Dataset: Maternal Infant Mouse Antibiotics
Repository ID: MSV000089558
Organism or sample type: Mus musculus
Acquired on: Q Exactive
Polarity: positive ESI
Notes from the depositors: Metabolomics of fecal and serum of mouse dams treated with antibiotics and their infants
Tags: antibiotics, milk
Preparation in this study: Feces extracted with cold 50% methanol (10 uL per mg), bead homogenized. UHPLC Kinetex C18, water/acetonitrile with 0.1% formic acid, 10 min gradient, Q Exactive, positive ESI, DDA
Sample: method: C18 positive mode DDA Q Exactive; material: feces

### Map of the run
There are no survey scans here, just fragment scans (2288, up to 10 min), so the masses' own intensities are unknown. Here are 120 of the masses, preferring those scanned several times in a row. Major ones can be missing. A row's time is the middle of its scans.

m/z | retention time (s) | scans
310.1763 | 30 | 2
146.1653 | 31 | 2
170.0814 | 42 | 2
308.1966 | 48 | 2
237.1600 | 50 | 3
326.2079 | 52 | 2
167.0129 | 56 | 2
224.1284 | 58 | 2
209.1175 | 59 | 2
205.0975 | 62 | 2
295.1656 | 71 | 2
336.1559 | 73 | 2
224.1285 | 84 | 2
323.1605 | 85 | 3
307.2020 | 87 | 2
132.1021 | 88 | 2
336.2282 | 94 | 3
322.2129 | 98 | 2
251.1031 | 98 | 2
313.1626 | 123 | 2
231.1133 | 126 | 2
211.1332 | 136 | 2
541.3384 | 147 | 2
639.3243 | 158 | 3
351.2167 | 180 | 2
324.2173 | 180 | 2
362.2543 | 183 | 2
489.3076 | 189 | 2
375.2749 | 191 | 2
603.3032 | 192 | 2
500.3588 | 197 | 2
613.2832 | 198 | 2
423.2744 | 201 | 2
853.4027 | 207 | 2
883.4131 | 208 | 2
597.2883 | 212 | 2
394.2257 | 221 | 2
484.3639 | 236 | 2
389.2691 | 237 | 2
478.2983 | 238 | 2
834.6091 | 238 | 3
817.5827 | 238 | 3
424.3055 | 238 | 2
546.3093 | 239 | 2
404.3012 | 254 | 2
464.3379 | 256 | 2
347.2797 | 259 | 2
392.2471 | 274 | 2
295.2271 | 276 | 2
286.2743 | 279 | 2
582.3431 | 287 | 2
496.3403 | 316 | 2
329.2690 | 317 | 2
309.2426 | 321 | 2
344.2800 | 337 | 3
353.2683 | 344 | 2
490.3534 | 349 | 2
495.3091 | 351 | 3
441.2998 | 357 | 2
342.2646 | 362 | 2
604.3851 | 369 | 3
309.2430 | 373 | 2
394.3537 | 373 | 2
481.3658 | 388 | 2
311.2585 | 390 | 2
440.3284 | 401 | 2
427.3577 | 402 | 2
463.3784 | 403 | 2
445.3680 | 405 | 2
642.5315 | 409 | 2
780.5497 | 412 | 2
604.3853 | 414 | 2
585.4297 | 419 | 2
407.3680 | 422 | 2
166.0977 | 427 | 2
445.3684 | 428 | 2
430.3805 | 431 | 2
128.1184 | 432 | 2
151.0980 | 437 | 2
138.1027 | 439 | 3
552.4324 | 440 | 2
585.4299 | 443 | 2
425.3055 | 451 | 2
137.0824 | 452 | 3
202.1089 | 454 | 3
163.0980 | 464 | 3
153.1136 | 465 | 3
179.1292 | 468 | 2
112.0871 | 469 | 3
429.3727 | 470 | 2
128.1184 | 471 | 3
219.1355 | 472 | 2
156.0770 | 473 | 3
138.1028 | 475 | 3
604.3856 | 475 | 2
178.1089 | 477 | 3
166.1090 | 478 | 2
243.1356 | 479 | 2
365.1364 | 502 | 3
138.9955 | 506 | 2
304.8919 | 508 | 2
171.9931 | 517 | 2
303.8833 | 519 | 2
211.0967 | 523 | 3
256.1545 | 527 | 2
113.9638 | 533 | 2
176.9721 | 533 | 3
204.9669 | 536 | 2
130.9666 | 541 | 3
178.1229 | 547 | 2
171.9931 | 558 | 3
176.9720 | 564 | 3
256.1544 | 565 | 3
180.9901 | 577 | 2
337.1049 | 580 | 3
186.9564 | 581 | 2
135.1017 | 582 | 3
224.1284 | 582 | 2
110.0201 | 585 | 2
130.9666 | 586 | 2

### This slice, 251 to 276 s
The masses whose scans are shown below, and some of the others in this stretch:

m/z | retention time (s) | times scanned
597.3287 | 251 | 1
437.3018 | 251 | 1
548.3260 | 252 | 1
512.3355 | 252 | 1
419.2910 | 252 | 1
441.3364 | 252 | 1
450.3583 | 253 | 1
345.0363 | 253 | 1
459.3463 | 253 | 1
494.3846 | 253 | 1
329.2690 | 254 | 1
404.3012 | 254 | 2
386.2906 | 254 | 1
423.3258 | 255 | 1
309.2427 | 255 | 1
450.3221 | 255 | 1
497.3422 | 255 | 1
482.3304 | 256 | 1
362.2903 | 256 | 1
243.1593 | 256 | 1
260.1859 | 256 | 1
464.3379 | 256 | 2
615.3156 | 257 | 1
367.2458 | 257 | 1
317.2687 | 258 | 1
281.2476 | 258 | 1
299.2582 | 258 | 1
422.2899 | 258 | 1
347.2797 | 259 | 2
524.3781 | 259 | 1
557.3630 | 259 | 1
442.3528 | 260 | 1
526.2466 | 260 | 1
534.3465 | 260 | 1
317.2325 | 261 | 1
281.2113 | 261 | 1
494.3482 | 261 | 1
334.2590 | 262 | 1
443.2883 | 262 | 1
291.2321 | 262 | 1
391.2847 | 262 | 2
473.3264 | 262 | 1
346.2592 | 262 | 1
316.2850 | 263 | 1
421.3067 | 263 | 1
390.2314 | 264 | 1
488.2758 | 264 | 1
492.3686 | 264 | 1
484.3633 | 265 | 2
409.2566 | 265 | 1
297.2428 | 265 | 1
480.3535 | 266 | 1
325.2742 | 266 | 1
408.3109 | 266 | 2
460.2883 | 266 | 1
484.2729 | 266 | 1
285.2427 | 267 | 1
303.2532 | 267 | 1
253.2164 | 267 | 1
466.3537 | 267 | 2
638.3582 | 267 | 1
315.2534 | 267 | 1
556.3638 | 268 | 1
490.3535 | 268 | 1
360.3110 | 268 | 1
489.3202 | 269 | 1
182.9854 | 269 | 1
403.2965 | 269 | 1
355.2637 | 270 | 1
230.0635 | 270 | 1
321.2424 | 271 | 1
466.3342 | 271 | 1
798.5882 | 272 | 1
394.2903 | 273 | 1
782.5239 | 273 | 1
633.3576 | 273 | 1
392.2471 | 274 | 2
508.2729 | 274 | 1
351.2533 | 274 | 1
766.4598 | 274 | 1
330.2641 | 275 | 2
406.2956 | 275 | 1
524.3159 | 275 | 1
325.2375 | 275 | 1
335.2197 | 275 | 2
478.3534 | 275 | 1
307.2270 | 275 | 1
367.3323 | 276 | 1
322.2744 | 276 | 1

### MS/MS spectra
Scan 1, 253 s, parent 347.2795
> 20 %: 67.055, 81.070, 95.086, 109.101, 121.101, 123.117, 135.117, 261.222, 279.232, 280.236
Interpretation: Ion C19H39O5+, likely [M+H]+ of C19H38O5; structure open. (p = 0.98).
Possible structures for C19H38O5 [M+H]+ (probability): 0.04 methyl 9,10,18-trihydroxyoctadecanoate, COC(=O)CCCCCCCC(O)C(O)CCCCCCCCO | 0.04 9,18-dihydroxy-10-methoxyoctadecanoic acid, COC(CCCCCCCCO)C(O)CCCCCCCC(=O)O | 0.04 10,18-dihydroxy-9-methoxyoctadecanoic acid, COC(CCCCCCCC(=O)O)C(O)CCCCCCCCO | 0.88 not listed

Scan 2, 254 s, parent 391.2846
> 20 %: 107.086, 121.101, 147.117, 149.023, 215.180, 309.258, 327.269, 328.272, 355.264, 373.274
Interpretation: Tentative: 12-Ketolithocholic acid (C24H38O4, [M+H]+), C1CC2(C)C(CCC3C2CC(=O)C2(C)C(C(C)CCC(=O)O)CCC32)CC1O, or a close isomer.

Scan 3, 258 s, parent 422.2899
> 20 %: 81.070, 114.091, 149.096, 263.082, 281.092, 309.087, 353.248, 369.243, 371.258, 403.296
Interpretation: Fragments with one fitting formula: 149.096 C10H13O+, 114.091 C6H12NO+, 81.070 C6H9+. Formula: undetermined. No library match.

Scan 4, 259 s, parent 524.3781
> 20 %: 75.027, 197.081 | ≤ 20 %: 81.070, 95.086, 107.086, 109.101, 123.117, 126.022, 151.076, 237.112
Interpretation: Fragments with one fitting formula: 123.117 C9H15+, 109.101 C8H13+, 107.086 C8H11+, 95.086 C7H11+, 81.070 C6H9+. Candidate ion formulas, none certain: C30H54NO4S+, score 0.59. The first would be C30H53NO4S as [M+H]+. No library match.

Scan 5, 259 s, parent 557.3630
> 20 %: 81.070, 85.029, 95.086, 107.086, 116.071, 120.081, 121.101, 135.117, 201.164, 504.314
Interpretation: Ion formula probably C29H53N2O6S+. (p = 0.59)

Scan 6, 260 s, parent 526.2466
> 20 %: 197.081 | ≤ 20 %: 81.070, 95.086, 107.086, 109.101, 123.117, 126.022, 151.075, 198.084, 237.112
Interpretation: Fragments with one fitting formula: 151.075 C9H11O2+, 123.117 C9H15+, 107.086 C8H11+, 95.086 C7H11+, 81.070 C6H9+. Candidate ion formulas, none certain: C26H40NO8S+, score 0.52. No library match.

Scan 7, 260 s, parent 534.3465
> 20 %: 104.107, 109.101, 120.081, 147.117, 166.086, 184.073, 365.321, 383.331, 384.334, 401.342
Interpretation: Fragments with one fitting formula: 166.086 C9H12NO2+, 147.117 C11H15+, 120.081 C8H10N+, 109.101 C8H13+, 104.107 C5H14NO+. Possible markers: 120.081 (phenylalanine immonium), 104.107 (choline). Formula: undetermined. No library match.

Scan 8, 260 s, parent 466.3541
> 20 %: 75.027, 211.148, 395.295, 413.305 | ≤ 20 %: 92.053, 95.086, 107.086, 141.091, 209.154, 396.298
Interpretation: Ion C27H48NO5+, likely [M+NH4]+ of C27H44O5; structure open. (p = 0.89) Likely class: Steroids and steroid derivatives. A better scan would help confirm this.

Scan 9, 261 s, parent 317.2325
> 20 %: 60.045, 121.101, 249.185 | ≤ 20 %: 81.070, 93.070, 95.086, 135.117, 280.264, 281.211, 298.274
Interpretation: Neutral losses: 2 H2O to 281.211. Ion C17H33O5+, likely [M+H]+ of C17H32O5; structure open. (p = 0.77)

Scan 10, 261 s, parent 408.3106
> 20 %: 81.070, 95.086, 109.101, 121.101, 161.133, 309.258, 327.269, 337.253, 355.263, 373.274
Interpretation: The ion is C24H42NO4+. (p = 1.00) Likely class: Steroids and steroid derivatives.

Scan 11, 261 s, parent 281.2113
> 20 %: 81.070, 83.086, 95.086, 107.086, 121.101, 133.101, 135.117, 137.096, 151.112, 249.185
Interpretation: Elutes with scan 9, and the two masses fit one molecule, C17H32O5, as [M+H]+ there and [M+H-2H2O]+ here. The ion is then C17H29O3+.

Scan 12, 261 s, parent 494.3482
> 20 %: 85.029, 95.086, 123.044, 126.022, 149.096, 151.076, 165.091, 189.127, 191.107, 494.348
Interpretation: Level 3: CAR 21:4;O2 | C28H47NO6 | [M+H]+.

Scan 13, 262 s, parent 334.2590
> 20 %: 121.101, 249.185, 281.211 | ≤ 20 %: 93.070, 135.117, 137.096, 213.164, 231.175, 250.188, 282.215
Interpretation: Comes out with scan 9, and the two masses fit one molecule, C17H32O5, as [M+H]+ there and [M+NH4]+ here. That would make the ion C17H36NO5+.

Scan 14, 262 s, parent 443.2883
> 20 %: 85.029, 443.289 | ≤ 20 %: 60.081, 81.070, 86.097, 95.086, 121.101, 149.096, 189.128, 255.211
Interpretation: Fragments with one fitting formula: 149.096 C10H13O+, 86.097 C5H12N+, 85.029 C4H5O2+, 81.070 C6H9+, 60.081 C3H10N+. Possible markers: 86.097 (leucine or isoleucine immonium), 85.029 (the acylcarnitine marker). Candidate ion formulas, none certain: C19H44N2O7P+, score 0.32. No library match.

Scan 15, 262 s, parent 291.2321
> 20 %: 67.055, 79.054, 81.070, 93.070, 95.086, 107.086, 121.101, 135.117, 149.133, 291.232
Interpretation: The ion is C19H31O2+. (p = 1.00)

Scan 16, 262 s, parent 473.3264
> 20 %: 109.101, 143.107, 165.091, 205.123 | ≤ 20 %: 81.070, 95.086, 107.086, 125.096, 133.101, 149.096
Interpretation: The ion is C29H45O5+. (p = 1.00). Likely class: Prenol lipids.
Possible structures for C29H44O5 [M+H]+ (probability): 0.05 COc1cc(C)c(OC)c(CC=C(C)CC(O)C=C(C)CCCC(C)C(=O)CC2OC2(C)C)c1 | 0.04 COc1cc(C)c(OC)c(CC=C(C)CC(=O)C=C(C)CCCC(C)C(=O)CCC(C)(C)O)c1 | 0.04 COc1cc(C)c(OC)c(CC=C(C)CC(O)C=C(C)CCC=C(C)C2CC(O)C(C)(C)O2)c1 | 0.03 COc1cc(C)c(OC)c(CC=C(C)CC(=O)CC2(C)CCCC2(C)C(=O)CCC(C)(C)O)c1 | 0.03 COc1cc(C)c(OC)c(CC=C(C)CC(=O)C=C(C)CCC=C(C)CCC(O)C(C)(C)O)c1 | 0.81 not listed

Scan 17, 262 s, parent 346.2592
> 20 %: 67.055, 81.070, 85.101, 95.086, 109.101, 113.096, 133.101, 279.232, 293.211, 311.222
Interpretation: Ion C18H36NO5+, likely [M+NH4]+ of C18H32O5; structure open. (p = 0.93)

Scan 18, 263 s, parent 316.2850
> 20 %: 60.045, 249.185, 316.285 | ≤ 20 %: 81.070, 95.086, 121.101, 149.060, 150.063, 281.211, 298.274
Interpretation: Neutral losses: H2O to 298.274. Ion C18H38NO3+, likely [M+H]+ of C18H37NO3; structure open. (p = 0.71)

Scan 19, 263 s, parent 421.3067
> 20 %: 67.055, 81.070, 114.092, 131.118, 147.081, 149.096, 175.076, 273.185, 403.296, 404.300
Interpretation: Ion C24H41N2O4+, likely [M+H]+ of C24H40N2O4; structure open. (p = 0.82)

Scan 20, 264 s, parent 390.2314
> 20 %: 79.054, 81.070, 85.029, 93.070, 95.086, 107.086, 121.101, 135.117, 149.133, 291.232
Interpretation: Ion formula probably C19H36NO5S+. Another ion of the same compound would help confirm this. (p = 0.57)

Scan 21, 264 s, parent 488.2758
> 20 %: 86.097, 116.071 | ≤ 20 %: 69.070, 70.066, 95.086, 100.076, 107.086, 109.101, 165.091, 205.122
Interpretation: Ion formula probably C26H38N3O6+. (p = 0.88)

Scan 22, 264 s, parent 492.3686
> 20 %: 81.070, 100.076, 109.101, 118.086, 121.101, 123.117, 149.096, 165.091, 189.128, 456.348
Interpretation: The ion is C29H50NO5+. (p = 0.99)

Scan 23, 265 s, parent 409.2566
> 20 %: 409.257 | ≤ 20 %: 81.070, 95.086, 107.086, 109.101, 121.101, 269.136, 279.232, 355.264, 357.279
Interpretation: Ion C21H38NaO6+, likely [M+Na]+ of C21H38O6; structure open. Another ion of the same compound would help confirm this. (p = 0.86)

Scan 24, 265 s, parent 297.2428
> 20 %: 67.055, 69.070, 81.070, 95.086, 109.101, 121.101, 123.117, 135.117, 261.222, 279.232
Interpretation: The ion is C18H33O3+. (p = 1.00)

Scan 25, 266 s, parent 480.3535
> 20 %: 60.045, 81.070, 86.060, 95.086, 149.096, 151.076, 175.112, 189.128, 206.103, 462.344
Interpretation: Neutral losses: H2O to 462.344. The ion is C24H50NO8+. A better scan would help confirm this. (p = 0.91)

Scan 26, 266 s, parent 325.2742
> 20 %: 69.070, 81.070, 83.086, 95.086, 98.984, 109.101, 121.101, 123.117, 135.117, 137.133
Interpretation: The ion is C20H37O3+. (p = 1.00)

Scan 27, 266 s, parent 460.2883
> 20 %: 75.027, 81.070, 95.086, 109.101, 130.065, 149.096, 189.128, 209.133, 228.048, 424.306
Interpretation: Fragments with one fitting formula: 149.096 C10H13O+, 130.065 C9H8N+, 109.101 C8H13+, 95.086 C7H11+, 81.070 C6H9+. Possible markers: 130.065 (indole methylene). Candidate ion formulas, none certain: C27H42NO3S+, score 0.71. The first would be C27H41NO3S as [M+H]+. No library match.

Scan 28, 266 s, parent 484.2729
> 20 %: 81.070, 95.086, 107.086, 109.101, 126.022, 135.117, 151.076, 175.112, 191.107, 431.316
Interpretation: Ion C25H42NO6S+, likely [M+H]+ of C25H41NO6S; structure open. (p = 0.90).
Possible structures for C25H41NO6S [M+H]+ (probability): 0.11 Cc1c(O)cc2c(c1C)OC(C)(CCCC(C)CCCC(C)C(=O)NCCS(=O)(=O)O)CC2 (in silico) | 0.89 not listed

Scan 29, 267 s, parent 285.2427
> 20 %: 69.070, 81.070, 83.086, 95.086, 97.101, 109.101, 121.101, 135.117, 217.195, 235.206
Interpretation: The ion is C17H33O3+. (p = 1.00) Likely class: Fatty Acyls.

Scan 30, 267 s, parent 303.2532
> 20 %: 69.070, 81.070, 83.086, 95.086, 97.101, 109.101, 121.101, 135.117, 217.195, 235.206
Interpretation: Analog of Nephrosteranic acid (CCCCCCCCCCCC1OC(=O)C(C)C1C(=O)O); mass difference +4.0313, +H4. 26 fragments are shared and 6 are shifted. Formula C17H34O4, [M+H]+. The formula is firmer than the structure.

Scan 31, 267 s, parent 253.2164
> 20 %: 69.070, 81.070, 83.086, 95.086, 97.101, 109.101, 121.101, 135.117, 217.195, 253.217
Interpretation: The ion is C16H29O2+. (p = 1.00) Likely class: Fatty Acyls.

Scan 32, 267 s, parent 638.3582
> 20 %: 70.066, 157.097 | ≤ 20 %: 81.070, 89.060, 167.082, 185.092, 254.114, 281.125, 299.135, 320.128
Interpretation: Fragments with one fitting formula: 167.082 C8H11N2O2+, 157.097 C7H13N2O2+, 89.060 C4H9O2+, 81.070 C6H9+, 70.066 C4H8N+. Possible markers: 70.066 (proline immonium). Formula: undetermined. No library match.

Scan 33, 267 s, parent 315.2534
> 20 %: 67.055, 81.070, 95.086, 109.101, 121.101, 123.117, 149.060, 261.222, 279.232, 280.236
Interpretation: Ion C18H35O4+, likely [M+H]+ of C18H34O4; structure open. (p = 0.80).
Possible structures for C18H34O4 [M+H]+ (probability): 0.10 18-hydroxy-(9,10)-epoxy-octadecanoate, O=C(O)CCCCCCCC1OC1CCCCCCCCO | 0.90 not listed

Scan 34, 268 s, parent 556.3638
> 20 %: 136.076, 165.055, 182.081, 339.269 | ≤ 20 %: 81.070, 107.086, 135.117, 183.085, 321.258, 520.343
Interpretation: [M+H]+ of C33H49NO6: Tyr-DCA, CC(CCC(=O)NC(Cc1ccc(O)cc1)C(=O)O)C1CCC2C3CCC4CC(O)CCC4(C)C3CC(O)C12C, or an isomer much like it. (p = 0.98).
Possible structures for C33H49NO6 [M+H]+ (probability): 0.44 Tyr-DCA, CC(CCC(=O)NC(Cc1ccc(O)cc1)C(=O)O)C1CCC2C3CCC4CC(O)CCC4(C)C3CC(O)C12C | 0.08 Tyr-CDCA, CC(CCC(=O)NC(Cc1ccc(O)cc1)C(=O)O)C1CCC2C3C(O)CC4CC(O)CCC4(C)C3CCC12C | 0.48 not listed

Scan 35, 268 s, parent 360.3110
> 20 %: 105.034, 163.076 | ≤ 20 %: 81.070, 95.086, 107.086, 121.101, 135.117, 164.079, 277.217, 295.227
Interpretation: Fragments with one fitting formula: 95.086 C7H11+, 81.070 C6H9+. Candidate ion formulas, none certain: C20H42NO4+, score 0.49. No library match.

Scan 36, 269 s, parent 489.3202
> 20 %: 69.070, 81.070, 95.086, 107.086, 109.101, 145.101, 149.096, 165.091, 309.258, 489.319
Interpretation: Ion formula probably C29H45O6+. A better scan would help confirm this. (p = 0.74)

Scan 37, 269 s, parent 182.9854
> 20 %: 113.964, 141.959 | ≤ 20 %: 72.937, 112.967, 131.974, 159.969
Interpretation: Likely inorganic or metal-containing ion. (p = 0.80)

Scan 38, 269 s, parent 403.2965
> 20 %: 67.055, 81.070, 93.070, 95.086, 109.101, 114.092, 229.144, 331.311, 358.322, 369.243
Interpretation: Ion formula probably C24H39N2O3+. Another ion of the same compound would help confirm this. (p = 0.60)

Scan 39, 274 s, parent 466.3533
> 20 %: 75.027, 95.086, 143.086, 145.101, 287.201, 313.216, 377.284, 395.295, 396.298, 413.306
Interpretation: Ion C27H48NO5+, likely [M+NH4]+ of C27H44O5; structure open. (p = 0.95).
Possible structures for C27H44O5 [M+NH4]+ (probability): 0.15 3alpha,12alpha-Dihydroxy-7-oxo-5beta-cholestan-26-oic acid, CC(CCCC(C)C1CCC2C3C(=O)CC4CC(O)CCC4(C)C3CC(O)C12C)C(=O)O | 0.04 CC1(C)CCC(C(C)(O)C2CCC3(O)C4=CCC5CC(O)C(O)CC5(C)C4CCC23C)O1 | 0.81 not listed

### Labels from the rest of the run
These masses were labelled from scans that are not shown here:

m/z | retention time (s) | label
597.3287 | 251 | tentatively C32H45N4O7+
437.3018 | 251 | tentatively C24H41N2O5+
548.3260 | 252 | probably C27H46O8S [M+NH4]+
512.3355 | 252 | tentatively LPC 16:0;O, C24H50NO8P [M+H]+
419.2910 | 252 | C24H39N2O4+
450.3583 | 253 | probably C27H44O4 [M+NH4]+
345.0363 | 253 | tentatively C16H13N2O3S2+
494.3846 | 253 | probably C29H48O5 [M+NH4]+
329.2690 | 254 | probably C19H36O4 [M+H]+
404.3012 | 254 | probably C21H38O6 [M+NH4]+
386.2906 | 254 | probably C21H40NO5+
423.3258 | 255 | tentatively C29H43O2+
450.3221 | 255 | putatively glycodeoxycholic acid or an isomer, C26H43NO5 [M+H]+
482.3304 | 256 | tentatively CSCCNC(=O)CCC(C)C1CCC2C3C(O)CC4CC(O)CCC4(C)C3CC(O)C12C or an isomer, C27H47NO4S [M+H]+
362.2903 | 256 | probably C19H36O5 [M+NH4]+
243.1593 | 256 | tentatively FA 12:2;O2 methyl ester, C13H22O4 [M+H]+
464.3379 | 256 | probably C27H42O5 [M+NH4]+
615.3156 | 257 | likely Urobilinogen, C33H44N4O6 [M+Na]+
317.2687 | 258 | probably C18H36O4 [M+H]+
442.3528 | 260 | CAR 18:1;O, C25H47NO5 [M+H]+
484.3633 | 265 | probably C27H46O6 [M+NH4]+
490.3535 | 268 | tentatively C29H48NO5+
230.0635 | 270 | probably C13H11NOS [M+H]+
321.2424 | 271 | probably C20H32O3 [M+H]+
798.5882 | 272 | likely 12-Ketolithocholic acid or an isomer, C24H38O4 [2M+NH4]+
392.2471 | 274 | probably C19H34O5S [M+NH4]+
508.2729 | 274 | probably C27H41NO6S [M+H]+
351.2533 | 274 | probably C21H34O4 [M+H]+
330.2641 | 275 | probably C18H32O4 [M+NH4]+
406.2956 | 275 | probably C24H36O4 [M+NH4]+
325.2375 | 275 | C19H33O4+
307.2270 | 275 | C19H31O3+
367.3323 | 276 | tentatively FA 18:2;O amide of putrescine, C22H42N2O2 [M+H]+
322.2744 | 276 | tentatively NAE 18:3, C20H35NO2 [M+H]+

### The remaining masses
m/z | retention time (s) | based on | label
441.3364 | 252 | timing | probably [M+H-2H2O]+ of the molecule that gives 494.3846 (C29H48O5)
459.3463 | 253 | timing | probably [M+H-H2O]+ of the molecule that gives 494.3846 (C29H48O5)
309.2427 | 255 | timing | probably [M+H-2H2O]+ of the molecule that gives 362.2903 (C19H36O5)
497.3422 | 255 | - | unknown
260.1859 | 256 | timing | probably [M+NH4]+ of the molecule that gives 243.1593 (tentatively FA 12:2;O2 methyl ester)
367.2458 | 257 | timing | probably [M+Na]+ of the molecule that gives 362.2903 (C19H36O5)
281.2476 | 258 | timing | probably [M+H-2H2O]+ of the molecule that gives 317.2687 (C18H36O4)
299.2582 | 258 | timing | probably [M+H-H2O]+ of the molecule that gives 317.2687 (C18H36O4)
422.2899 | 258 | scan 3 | unknown
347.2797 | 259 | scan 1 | probably C19H38O5 [M+H]+
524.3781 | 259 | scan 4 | unknown
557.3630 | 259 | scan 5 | tentatively C29H53N2O6S+
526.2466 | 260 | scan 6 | unknown
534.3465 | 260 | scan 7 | unknown
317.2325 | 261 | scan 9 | probably C17H32O5 [M+H]+
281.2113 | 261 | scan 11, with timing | probably [M+H-2H2O]+ of the molecule that gives 317.2325 (C17H32O5)
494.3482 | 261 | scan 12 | CAR 21:4;O2, C28H47NO6 [M+H]+
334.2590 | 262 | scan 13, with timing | probably [M+NH4]+ of the molecule that gives 317.2325 (C17H32O5)
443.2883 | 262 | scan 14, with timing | probably [M+Na]+ of the molecule that gives 421.3067 (C24H40N2O4)
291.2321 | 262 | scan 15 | C19H31O2+
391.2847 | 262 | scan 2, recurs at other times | tentatively 12-Ketolithocholic acid or an isomer, C24H38O4 [M+H]+ (perhaps background, or a peak's tail)
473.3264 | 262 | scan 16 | C29H45O5+
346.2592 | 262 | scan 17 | probably C18H32O5 [M+NH4]+
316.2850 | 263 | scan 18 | probably C18H37NO3 [M+H]+
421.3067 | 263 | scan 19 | probably C24H40N2O4 [M+H]+
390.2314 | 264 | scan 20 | tentatively C19H36NO5S+
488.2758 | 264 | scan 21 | tentatively C26H38N3O6+
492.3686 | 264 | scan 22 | C29H50NO5+
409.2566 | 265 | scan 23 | probably C21H38O6 [M+Na]+
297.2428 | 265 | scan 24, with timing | probably [M+H-H2O]+ of the molecule that gives 315.2534 (C18H34O4)
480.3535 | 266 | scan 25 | probably C24H50NO8+
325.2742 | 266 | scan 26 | C20H37O3+
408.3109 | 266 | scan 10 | C24H42NO4+
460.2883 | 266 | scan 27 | unknown
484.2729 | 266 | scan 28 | probably C25H41NO6S [M+H]+
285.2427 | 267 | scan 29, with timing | probably [M+H-H2O]+ of the molecule that gives 303.2532 (C17H34O4)
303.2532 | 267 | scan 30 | probably C17H34O4 [M+H]+
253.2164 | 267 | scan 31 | C16H29O2+
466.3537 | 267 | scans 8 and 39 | probably C27H44O5 [M+NH4]+
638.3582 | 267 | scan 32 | unknown
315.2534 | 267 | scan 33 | probably C18H34O4 [M+H]+
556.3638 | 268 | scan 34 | Tyr-DCA or an isomer, C33H49NO6 [M+H]+
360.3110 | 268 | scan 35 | unknown
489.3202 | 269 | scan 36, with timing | tentatively C29H45O6+, though it may just be [M+Na]+ of the molecule that gives 484.3633 (C27H46O6)
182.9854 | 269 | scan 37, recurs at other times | probably an inorganic or metal-containing ion (perhaps background, or a peak's tail)
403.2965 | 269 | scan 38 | tentatively C24H39N2O3+
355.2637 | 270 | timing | probably [M+H-2H2O]+ of the molecule that gives 798.5882 (likely 12-Ketolithocholic acid or an isomer)
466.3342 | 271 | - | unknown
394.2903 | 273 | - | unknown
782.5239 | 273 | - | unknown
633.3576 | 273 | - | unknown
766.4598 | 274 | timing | probably [2M+NH4]+ of the molecule that gives 392.2471 (C19H34O5S)
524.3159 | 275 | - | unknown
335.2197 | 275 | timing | probably [M+Na]+ of the molecule that gives 330.2641 (C18H32O4)
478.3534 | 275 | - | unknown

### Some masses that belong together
- At 253 s, 3 masses probably come from one molecule, C29H48O5: 494.3846 [M+NH4]+, 459.3463 [M+H-H2O]+ and 441.3364 [M+H-2H2O]+.
- At 256 s, 3 masses probably come from one molecule, C19H36O5: 362.2903 [M+NH4]+, 367.2458 [M+Na]+ and 309.2427 [M+H-2H2O]+.
- At 256 s, 2 masses probably come from one molecule, tentatively FA 12:2;O2 methyl ester (C13H22O4): 243.1593 [M+H]+ and 260.1859 [M+NH4]+.
- At 258 s, 3 masses probably come from one molecule, C18H36O4: 317.2687 [M+H]+, 299.2582 [M+H-H2O]+ and 281.2476 [M+H-2H2O]+.
- At 261 s, 3 masses probably come from one molecule, C17H32O5: 317.2325 [M+H]+, 334.2590 [M+NH4]+ and 281.2113 [M+H-2H2O]+.
- At 263 s, 2 masses probably come from one molecule, C24H40N2O4: 421.3067 [M+H]+ and 443.2883 [M+Na]+.
- At 267 s, 2 masses probably come from one molecule, C17H34O4: 303.2532 [M+H]+ and 285.2427 [M+H-H2O]+.
- At 267 s, 2 masses probably come from one molecule, C18H34O4: 315.2534 [M+H]+ and 297.2428 [M+H-H2O]+.
- At 272 s, 2 masses probably come from one molecule, likely 12-Ketolithocholic acid or an isomer (C24H38O4): 798.5882 [2M+NH4]+ and 355.2637 [M+H-2H2O]+.
- At 274 s, 2 masses probably come from one molecule, C19H34O5S: 392.2471 [M+NH4]+ and 766.4598 [2M+NH4]+.
- At 275 s, 2 masses probably come from one molecule, C18H32O4: 330.2641 [M+NH4]+ and 335.2197 [M+Na]+.